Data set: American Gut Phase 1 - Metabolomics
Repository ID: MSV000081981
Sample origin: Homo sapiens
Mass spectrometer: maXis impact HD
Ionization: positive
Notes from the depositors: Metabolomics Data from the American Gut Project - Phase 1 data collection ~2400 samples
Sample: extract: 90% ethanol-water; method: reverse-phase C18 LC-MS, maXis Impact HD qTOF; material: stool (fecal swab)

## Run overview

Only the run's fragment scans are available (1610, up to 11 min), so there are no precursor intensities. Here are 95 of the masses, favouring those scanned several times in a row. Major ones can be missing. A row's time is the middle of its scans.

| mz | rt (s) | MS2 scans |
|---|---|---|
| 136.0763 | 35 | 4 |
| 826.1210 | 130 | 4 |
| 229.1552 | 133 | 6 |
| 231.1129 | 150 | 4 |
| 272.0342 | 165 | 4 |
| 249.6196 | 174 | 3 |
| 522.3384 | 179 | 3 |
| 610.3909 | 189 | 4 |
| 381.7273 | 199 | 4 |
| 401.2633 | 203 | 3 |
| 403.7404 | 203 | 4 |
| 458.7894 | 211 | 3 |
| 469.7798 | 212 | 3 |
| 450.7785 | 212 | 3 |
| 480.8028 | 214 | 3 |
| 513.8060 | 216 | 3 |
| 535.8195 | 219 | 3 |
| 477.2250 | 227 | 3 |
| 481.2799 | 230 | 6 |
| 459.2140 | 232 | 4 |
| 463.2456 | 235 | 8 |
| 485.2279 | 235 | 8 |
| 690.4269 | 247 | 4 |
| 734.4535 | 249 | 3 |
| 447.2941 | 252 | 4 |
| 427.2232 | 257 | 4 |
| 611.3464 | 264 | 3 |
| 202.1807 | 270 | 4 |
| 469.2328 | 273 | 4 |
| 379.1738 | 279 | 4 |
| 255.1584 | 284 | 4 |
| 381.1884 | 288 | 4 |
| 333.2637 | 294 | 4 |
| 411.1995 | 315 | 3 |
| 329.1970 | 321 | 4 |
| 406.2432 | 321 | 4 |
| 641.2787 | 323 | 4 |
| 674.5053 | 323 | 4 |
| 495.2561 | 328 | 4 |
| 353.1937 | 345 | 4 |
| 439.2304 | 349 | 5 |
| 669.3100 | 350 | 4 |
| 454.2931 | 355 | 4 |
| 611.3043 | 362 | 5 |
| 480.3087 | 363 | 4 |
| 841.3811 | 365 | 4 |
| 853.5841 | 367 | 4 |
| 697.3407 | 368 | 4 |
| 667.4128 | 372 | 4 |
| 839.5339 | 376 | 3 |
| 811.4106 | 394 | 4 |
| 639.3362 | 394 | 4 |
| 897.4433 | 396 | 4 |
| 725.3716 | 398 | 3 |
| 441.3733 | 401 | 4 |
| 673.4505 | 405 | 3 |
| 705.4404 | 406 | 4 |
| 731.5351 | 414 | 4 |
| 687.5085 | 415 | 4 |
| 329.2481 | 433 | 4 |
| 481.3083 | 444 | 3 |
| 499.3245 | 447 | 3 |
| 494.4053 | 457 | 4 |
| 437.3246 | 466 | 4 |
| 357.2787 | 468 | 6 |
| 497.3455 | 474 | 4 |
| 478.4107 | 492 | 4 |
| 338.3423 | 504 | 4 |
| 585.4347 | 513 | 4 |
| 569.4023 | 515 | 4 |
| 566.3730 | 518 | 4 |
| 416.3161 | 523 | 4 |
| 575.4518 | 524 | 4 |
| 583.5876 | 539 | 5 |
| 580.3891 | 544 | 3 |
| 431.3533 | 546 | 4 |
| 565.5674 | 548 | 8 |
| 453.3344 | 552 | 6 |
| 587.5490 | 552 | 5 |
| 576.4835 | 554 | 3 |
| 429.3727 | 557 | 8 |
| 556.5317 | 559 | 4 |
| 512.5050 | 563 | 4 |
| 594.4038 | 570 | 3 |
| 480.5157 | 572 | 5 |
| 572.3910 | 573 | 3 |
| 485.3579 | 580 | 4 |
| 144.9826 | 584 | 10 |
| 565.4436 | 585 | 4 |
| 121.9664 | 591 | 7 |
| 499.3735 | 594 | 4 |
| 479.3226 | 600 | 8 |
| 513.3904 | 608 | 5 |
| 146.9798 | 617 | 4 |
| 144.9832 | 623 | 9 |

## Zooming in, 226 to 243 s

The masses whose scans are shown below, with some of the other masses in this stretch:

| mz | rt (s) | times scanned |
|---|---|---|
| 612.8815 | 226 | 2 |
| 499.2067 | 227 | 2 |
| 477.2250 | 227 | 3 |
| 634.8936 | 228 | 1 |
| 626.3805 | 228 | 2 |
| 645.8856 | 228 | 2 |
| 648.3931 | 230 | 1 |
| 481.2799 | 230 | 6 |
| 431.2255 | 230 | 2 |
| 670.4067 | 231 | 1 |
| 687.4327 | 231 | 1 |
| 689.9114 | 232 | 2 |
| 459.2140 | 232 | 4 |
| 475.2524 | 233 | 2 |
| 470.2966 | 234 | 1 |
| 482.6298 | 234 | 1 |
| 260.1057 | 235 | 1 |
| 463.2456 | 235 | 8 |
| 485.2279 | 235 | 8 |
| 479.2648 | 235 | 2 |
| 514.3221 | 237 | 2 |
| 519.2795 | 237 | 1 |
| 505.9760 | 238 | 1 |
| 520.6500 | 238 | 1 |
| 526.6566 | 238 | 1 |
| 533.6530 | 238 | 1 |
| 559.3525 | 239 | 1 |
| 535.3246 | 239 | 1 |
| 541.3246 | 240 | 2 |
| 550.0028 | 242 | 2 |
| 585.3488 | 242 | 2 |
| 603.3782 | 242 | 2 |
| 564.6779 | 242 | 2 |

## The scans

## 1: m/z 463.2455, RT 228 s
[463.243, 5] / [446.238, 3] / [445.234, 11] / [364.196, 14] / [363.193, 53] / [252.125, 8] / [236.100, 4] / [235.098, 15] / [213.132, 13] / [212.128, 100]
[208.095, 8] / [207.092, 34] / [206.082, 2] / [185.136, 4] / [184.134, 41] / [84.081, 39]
C25H31N6O3+; most likely C25H30N6O3 as [M+H]+. No structure assigned.
Peak formulas, by exact mass:
  463.243 C25H31N6O3+ precursor
  445.234 C25H29N6O2+
  252.125 C14H14N5+
  235.098 C14H11N4+
  212.128 C11H18NO3+
  207.092 C14H11N2+
  84.081 C5H10N+

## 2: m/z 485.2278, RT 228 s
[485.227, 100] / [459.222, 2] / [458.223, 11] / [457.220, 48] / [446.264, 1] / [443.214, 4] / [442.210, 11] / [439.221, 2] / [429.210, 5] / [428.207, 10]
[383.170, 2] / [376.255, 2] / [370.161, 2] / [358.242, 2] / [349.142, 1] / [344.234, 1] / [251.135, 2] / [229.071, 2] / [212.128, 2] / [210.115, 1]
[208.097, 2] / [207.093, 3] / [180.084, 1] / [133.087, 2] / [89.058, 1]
Comes out with scan 1, and together they fit one molecule, C25H30N6O3, as [M+H]+ there and [M+Na]+ here. That would make the ion C25H30N6NaO3+.

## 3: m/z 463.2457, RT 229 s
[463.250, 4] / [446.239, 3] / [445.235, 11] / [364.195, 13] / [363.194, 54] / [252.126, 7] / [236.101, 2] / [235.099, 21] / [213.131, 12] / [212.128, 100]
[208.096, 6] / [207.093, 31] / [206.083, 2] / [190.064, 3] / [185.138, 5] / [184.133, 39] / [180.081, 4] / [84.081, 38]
C25H31N6O3+; most likely C25H30N6O3 as [M+H]+. No structure assigned.
Peak formulas, by exact mass:
  445.235 C25H29N6O2+
  235.099 C16H13NO+•
  212.128 C11H18NO3+
  184.133 C10H18NO2+
  180.081 C13H10N+
  84.081 C5H10N+

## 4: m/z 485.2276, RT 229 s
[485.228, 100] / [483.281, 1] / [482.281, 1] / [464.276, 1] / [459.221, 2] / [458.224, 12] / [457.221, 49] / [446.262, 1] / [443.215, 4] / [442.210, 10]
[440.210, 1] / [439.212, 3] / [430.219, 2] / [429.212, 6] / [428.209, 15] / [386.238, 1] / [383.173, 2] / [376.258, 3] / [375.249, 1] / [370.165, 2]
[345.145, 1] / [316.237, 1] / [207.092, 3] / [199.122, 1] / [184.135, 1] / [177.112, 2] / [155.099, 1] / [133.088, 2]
Elutes with scan 1, and the two masses fit one molecule, C25H30N6O3, as [M+H]+ there and [M+Na]+ here. That would make the ion C25H30N6NaO3+.

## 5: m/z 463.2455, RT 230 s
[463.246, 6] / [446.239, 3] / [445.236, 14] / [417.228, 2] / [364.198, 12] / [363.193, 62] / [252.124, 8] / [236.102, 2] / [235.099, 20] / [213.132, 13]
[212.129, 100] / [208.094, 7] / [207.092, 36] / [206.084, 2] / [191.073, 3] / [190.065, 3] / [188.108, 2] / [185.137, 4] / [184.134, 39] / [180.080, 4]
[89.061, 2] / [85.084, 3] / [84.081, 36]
C25H31N6O3+; most likely C25H30N6O3 as [M+H]+. No structure assigned. A better scan would help confirm this.
Peak formulas, by exact mass:
  463.246 C25H31N6O3+ precursor
  445.236 C25H29N6O2+
  252.124 C14H14N5+
  235.099 C16H13NO+•
  212.129 C11H18NO3+
  207.092 C14H11N2+
  184.134 C10H18NO2+
  84.081 C5H10N+

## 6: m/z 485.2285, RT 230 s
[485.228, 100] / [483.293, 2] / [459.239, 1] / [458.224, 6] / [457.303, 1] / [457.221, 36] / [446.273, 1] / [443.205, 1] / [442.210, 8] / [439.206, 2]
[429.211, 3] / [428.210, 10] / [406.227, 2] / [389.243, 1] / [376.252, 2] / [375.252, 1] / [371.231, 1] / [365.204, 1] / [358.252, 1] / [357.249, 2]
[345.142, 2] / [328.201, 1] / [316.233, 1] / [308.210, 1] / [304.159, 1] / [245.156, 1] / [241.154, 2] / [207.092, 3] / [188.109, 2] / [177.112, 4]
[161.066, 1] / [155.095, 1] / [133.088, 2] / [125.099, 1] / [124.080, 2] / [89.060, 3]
Elutes with scan 1, and together they fit one molecule, C25H30N6O3, as [M+H]+ there and [M+Na]+ here. That would make the ion C25H30N6NaO3+.

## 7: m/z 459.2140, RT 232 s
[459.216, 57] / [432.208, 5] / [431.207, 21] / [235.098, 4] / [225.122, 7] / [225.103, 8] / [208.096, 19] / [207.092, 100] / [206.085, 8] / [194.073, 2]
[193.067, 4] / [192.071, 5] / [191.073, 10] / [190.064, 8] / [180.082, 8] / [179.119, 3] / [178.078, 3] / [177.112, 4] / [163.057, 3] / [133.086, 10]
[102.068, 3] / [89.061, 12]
C25H27N6O3+; most likely C25H26N6O3 as [M+H]+. No structure assigned.
Peak formulas, by exact mass:
  459.216 C25H27N6O3+ precursor
  225.103 C14H13N2O+
  207.092 C14H11N2+
  190.064 C14H8N+

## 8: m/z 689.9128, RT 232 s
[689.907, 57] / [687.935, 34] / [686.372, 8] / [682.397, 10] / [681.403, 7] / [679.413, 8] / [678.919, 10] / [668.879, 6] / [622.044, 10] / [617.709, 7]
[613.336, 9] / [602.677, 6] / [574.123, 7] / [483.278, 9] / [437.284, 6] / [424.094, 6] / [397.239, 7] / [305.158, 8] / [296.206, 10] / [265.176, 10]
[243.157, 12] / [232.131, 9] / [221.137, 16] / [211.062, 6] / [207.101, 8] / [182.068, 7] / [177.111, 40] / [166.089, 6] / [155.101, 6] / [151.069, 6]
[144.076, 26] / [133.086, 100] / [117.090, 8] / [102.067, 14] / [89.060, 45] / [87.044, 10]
Small ions: 144.076 C5H10N3O2+, 89.060 C4H9O2+, 87.044 C4H7O2+. Possible markers: 89.060 (polyethylene glycol unit).

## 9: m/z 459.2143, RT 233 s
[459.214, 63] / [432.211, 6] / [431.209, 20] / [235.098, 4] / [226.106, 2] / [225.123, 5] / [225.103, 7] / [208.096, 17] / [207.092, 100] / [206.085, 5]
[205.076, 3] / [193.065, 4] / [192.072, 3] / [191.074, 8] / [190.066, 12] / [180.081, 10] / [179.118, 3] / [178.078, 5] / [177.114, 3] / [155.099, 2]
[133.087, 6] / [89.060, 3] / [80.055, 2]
C25H27N6O3+; most likely C25H26N6O3 as [M+H]+. No structure assigned. Likely class: Benzene and substituted derivatives.
Peak formulas, by exact mass:
  459.214 C25H27N6O3+ precursor
  225.123 C11H17N2O3+
  225.103 C14H13N2O+
  207.092 C14H11N2+
  190.066 C14H8N+
  180.081 C13H10N+

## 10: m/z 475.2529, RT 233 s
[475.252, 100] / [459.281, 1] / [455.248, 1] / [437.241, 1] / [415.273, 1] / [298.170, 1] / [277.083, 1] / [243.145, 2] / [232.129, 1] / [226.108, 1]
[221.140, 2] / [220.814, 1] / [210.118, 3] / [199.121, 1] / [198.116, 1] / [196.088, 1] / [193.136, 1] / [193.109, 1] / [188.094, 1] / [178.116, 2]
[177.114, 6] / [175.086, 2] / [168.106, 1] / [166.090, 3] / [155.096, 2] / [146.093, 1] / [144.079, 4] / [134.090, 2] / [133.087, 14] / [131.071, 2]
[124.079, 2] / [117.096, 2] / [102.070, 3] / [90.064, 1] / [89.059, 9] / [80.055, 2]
Small ions: 131.071 C6H11O3+, 89.059 C4H9O2+. Possible markers: 89.059 (polyethylene glycol unit).

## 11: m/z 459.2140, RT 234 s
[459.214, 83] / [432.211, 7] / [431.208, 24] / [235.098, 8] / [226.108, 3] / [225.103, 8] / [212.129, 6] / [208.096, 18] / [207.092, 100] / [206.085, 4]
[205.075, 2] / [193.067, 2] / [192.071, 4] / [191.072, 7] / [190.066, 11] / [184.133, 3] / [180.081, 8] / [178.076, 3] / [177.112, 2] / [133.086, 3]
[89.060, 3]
C25H27N6O3+; most likely C25H26N6O3 as [M+H]+. No structure assigned. Likely class: Benzene and substituted derivatives.
Peak formulas, by exact mass:
  459.214 C25H27N6O3+ precursor
  235.098 C14H11N4+
  212.129 C11H18NO3+
  207.092 C14H11N2+
  180.081 C13H10N+

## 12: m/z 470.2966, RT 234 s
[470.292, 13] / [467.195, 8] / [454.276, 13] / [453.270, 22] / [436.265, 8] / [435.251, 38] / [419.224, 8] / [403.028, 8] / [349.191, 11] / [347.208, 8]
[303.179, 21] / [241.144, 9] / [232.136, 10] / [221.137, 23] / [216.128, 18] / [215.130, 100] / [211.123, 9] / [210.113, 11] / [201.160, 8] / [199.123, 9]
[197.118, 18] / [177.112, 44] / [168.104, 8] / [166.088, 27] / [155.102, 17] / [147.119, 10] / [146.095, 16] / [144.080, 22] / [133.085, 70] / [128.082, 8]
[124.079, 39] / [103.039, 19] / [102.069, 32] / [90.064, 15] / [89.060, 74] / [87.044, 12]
Composition C21H44NO10+; not identified further.
Peak formulas, by exact mass:
  470.292 C21H44NO10+ precursor
  453.270 C21H41O10+
  241.144 C13H21O4+
  221.137 C10H21O5+
  215.130 C14H17NO+•
  210.113 C11H16NO3+
  197.118 C14H15N+•
  177.112 C8H17O4+
  103.039 C4H7O3+
  89.060 C4H9O2+
  87.044 C4H7O2+

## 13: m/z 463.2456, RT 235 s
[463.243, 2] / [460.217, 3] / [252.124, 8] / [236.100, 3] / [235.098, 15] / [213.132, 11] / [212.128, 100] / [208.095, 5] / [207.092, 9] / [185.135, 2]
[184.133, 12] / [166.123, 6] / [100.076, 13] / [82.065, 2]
Tentative composition C25H31N6O3+.
Peak formulas, by exact mass:
  463.243 C25H31N6O3+ precursor
  252.124 C14H14N5+
  235.098 C14H11N4+
  212.128 C11H18NO3+
  207.092 C14H11N2+
  184.133 C10H18NO2+
  166.123 C10H16NO+
  100.076 C5H10NO+

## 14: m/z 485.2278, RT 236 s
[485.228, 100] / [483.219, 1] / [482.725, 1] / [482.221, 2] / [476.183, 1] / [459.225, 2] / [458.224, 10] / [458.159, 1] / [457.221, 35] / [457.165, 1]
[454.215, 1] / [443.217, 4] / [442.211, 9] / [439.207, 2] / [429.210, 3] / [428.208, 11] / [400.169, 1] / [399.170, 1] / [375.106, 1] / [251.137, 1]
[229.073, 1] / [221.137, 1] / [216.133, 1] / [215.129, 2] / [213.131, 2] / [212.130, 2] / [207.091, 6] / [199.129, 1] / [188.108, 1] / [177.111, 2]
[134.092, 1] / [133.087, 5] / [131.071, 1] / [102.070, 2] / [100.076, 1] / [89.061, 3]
Appears at about the same time as scan 1, and together they fit one molecule, C25H30N6O3, as [M+H]+ there and [M+Na]+ here. That would make the ion C25H30N6NaO3+.

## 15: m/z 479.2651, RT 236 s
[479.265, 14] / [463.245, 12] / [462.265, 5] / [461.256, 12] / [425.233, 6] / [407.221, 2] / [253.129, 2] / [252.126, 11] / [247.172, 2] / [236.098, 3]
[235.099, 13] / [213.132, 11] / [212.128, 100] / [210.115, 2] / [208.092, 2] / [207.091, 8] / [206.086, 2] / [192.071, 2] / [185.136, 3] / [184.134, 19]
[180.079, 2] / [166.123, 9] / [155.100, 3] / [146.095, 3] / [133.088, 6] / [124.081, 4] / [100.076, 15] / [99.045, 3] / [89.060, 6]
Tentative composition C26H39O8+. A better scan would help confirm this. Much of the strong signal is not assigned to this ion.

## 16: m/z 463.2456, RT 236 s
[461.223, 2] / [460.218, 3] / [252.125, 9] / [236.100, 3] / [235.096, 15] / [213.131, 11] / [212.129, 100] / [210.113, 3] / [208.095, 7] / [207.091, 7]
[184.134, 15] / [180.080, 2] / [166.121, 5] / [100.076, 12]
Tentative composition C25H31N6O3+.
Peak formulas, by exact mass:
  252.125 C14H14N5+
  235.096 C14H11N4+
  212.129 C11H18NO3+
  207.091 C14H11N2+
  184.134 C10H18NO2+
  166.121 C10H16NO+
  100.076 C5H10NO+

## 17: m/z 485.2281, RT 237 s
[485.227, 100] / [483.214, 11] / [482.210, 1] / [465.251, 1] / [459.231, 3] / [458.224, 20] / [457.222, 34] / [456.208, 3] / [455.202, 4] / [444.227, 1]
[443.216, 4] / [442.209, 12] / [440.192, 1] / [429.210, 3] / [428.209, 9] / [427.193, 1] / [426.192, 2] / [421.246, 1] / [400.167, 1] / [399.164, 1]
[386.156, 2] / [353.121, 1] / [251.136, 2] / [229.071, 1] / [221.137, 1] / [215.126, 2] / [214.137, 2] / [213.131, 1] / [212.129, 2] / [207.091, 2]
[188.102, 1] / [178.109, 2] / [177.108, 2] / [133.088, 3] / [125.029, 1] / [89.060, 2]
Appears at about the same time as scan 1, and the two masses fit one molecule, C25H30N6O3, as [M+H]+ there and [M+Na]+ here. That would make the ion C25H30N6NaO3+.

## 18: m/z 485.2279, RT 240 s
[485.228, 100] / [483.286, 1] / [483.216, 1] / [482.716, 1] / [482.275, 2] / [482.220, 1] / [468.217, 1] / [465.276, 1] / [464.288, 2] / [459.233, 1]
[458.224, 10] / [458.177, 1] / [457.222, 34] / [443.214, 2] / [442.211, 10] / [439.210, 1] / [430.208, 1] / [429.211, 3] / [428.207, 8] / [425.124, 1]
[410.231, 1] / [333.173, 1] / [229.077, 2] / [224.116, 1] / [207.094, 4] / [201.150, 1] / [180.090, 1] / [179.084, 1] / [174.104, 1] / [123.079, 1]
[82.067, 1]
Appears at about the same time as scan 1, and together they fit one molecule, C25H30N6O3, as [M+H]+ there and [M+Na]+ here. So this ion is probably C25H30N6NaO3+.

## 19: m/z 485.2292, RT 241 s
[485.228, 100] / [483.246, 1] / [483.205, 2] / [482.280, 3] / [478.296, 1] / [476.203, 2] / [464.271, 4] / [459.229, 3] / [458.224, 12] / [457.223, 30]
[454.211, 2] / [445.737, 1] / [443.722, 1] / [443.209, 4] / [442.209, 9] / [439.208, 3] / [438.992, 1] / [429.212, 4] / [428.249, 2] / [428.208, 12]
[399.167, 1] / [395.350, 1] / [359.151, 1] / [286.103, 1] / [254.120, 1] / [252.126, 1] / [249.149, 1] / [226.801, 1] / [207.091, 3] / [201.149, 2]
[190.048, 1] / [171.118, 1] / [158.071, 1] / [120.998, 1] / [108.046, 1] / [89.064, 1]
This mass peaks at the same time as that of scan 1, and together they fit one molecule, C25H30N6O3, as [M+H]+ there and [M+Na]+ here. The ion is then C25H30N6NaO3+.

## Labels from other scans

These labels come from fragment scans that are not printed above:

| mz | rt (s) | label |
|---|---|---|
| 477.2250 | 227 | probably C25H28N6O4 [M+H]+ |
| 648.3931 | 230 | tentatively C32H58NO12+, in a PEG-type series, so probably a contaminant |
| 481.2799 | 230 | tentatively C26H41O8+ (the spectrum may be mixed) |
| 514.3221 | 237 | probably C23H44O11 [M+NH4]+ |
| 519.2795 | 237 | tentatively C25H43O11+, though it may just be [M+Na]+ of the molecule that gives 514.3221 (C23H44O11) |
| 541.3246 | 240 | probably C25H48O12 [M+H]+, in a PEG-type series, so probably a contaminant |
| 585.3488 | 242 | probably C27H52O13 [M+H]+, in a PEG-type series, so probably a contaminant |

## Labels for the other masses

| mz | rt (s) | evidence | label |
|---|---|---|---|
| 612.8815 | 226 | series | probably an ethoxylated polymer, in a series with steps of C2H4O |
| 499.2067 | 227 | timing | probably [M+Na]+ of the molecule that gives 477.2250 (C25H28N6O4) |
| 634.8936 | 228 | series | probably an ethoxylated polymer, in a series with steps of C2H4O |
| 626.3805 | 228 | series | probably an ethoxylated polymer, in a series with steps of C2H4O |
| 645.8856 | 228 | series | probably an ethoxylated polymer, in a series with steps of C2H4O |
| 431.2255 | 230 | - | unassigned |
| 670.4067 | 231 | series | probably an ethoxylated polymer, in a series with steps of C2H4O |
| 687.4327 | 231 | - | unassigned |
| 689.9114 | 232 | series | probably an ethoxylated polymer, in a series with steps of C2H4O |
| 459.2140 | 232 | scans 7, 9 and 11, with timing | probably [M+H-H2O]+ of the molecule that gives 477.2250 (C25H28N6O4) |
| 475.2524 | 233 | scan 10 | unassigned |
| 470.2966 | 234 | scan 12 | C21H44NO10+ |
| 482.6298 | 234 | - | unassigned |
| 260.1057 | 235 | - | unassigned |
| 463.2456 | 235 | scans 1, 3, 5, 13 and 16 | probably C25H30N6O3 [M+H]+ |
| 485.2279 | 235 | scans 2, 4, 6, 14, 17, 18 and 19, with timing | probably [M+Na]+ of the molecule that gives 463.2456 (C25H30N6O3) |
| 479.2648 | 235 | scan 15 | tentatively C26H39O8+ (the spectrum may be mixed) |
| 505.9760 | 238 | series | probably an ethoxylated polymer, in a series with steps of C2H4O |
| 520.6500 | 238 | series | probably an ethoxylated polymer, in a series with steps of C2H4O |
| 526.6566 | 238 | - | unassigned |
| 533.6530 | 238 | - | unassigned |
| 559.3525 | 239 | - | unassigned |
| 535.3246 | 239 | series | probably an ethoxylated polymer, in a series with steps of C2H4O |
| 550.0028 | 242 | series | probably an ethoxylated polymer, in a series with steps of C2H4O |
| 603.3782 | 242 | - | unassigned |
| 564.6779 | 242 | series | probably an ethoxylated polymer, in a series with steps of C2H4O |

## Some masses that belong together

- At 227 s, 3 masses probably come from one molecule, C25H28N6O4: 477.2250 [M+H]+, 499.2067 [M+Na]+ and 459.2140 [M+H-H2O]+.
- At 235 s, 2 masses probably come from one molecule, C25H30N6O3: 463.2456 [M+H]+ and 485.2279 [M+Na]+.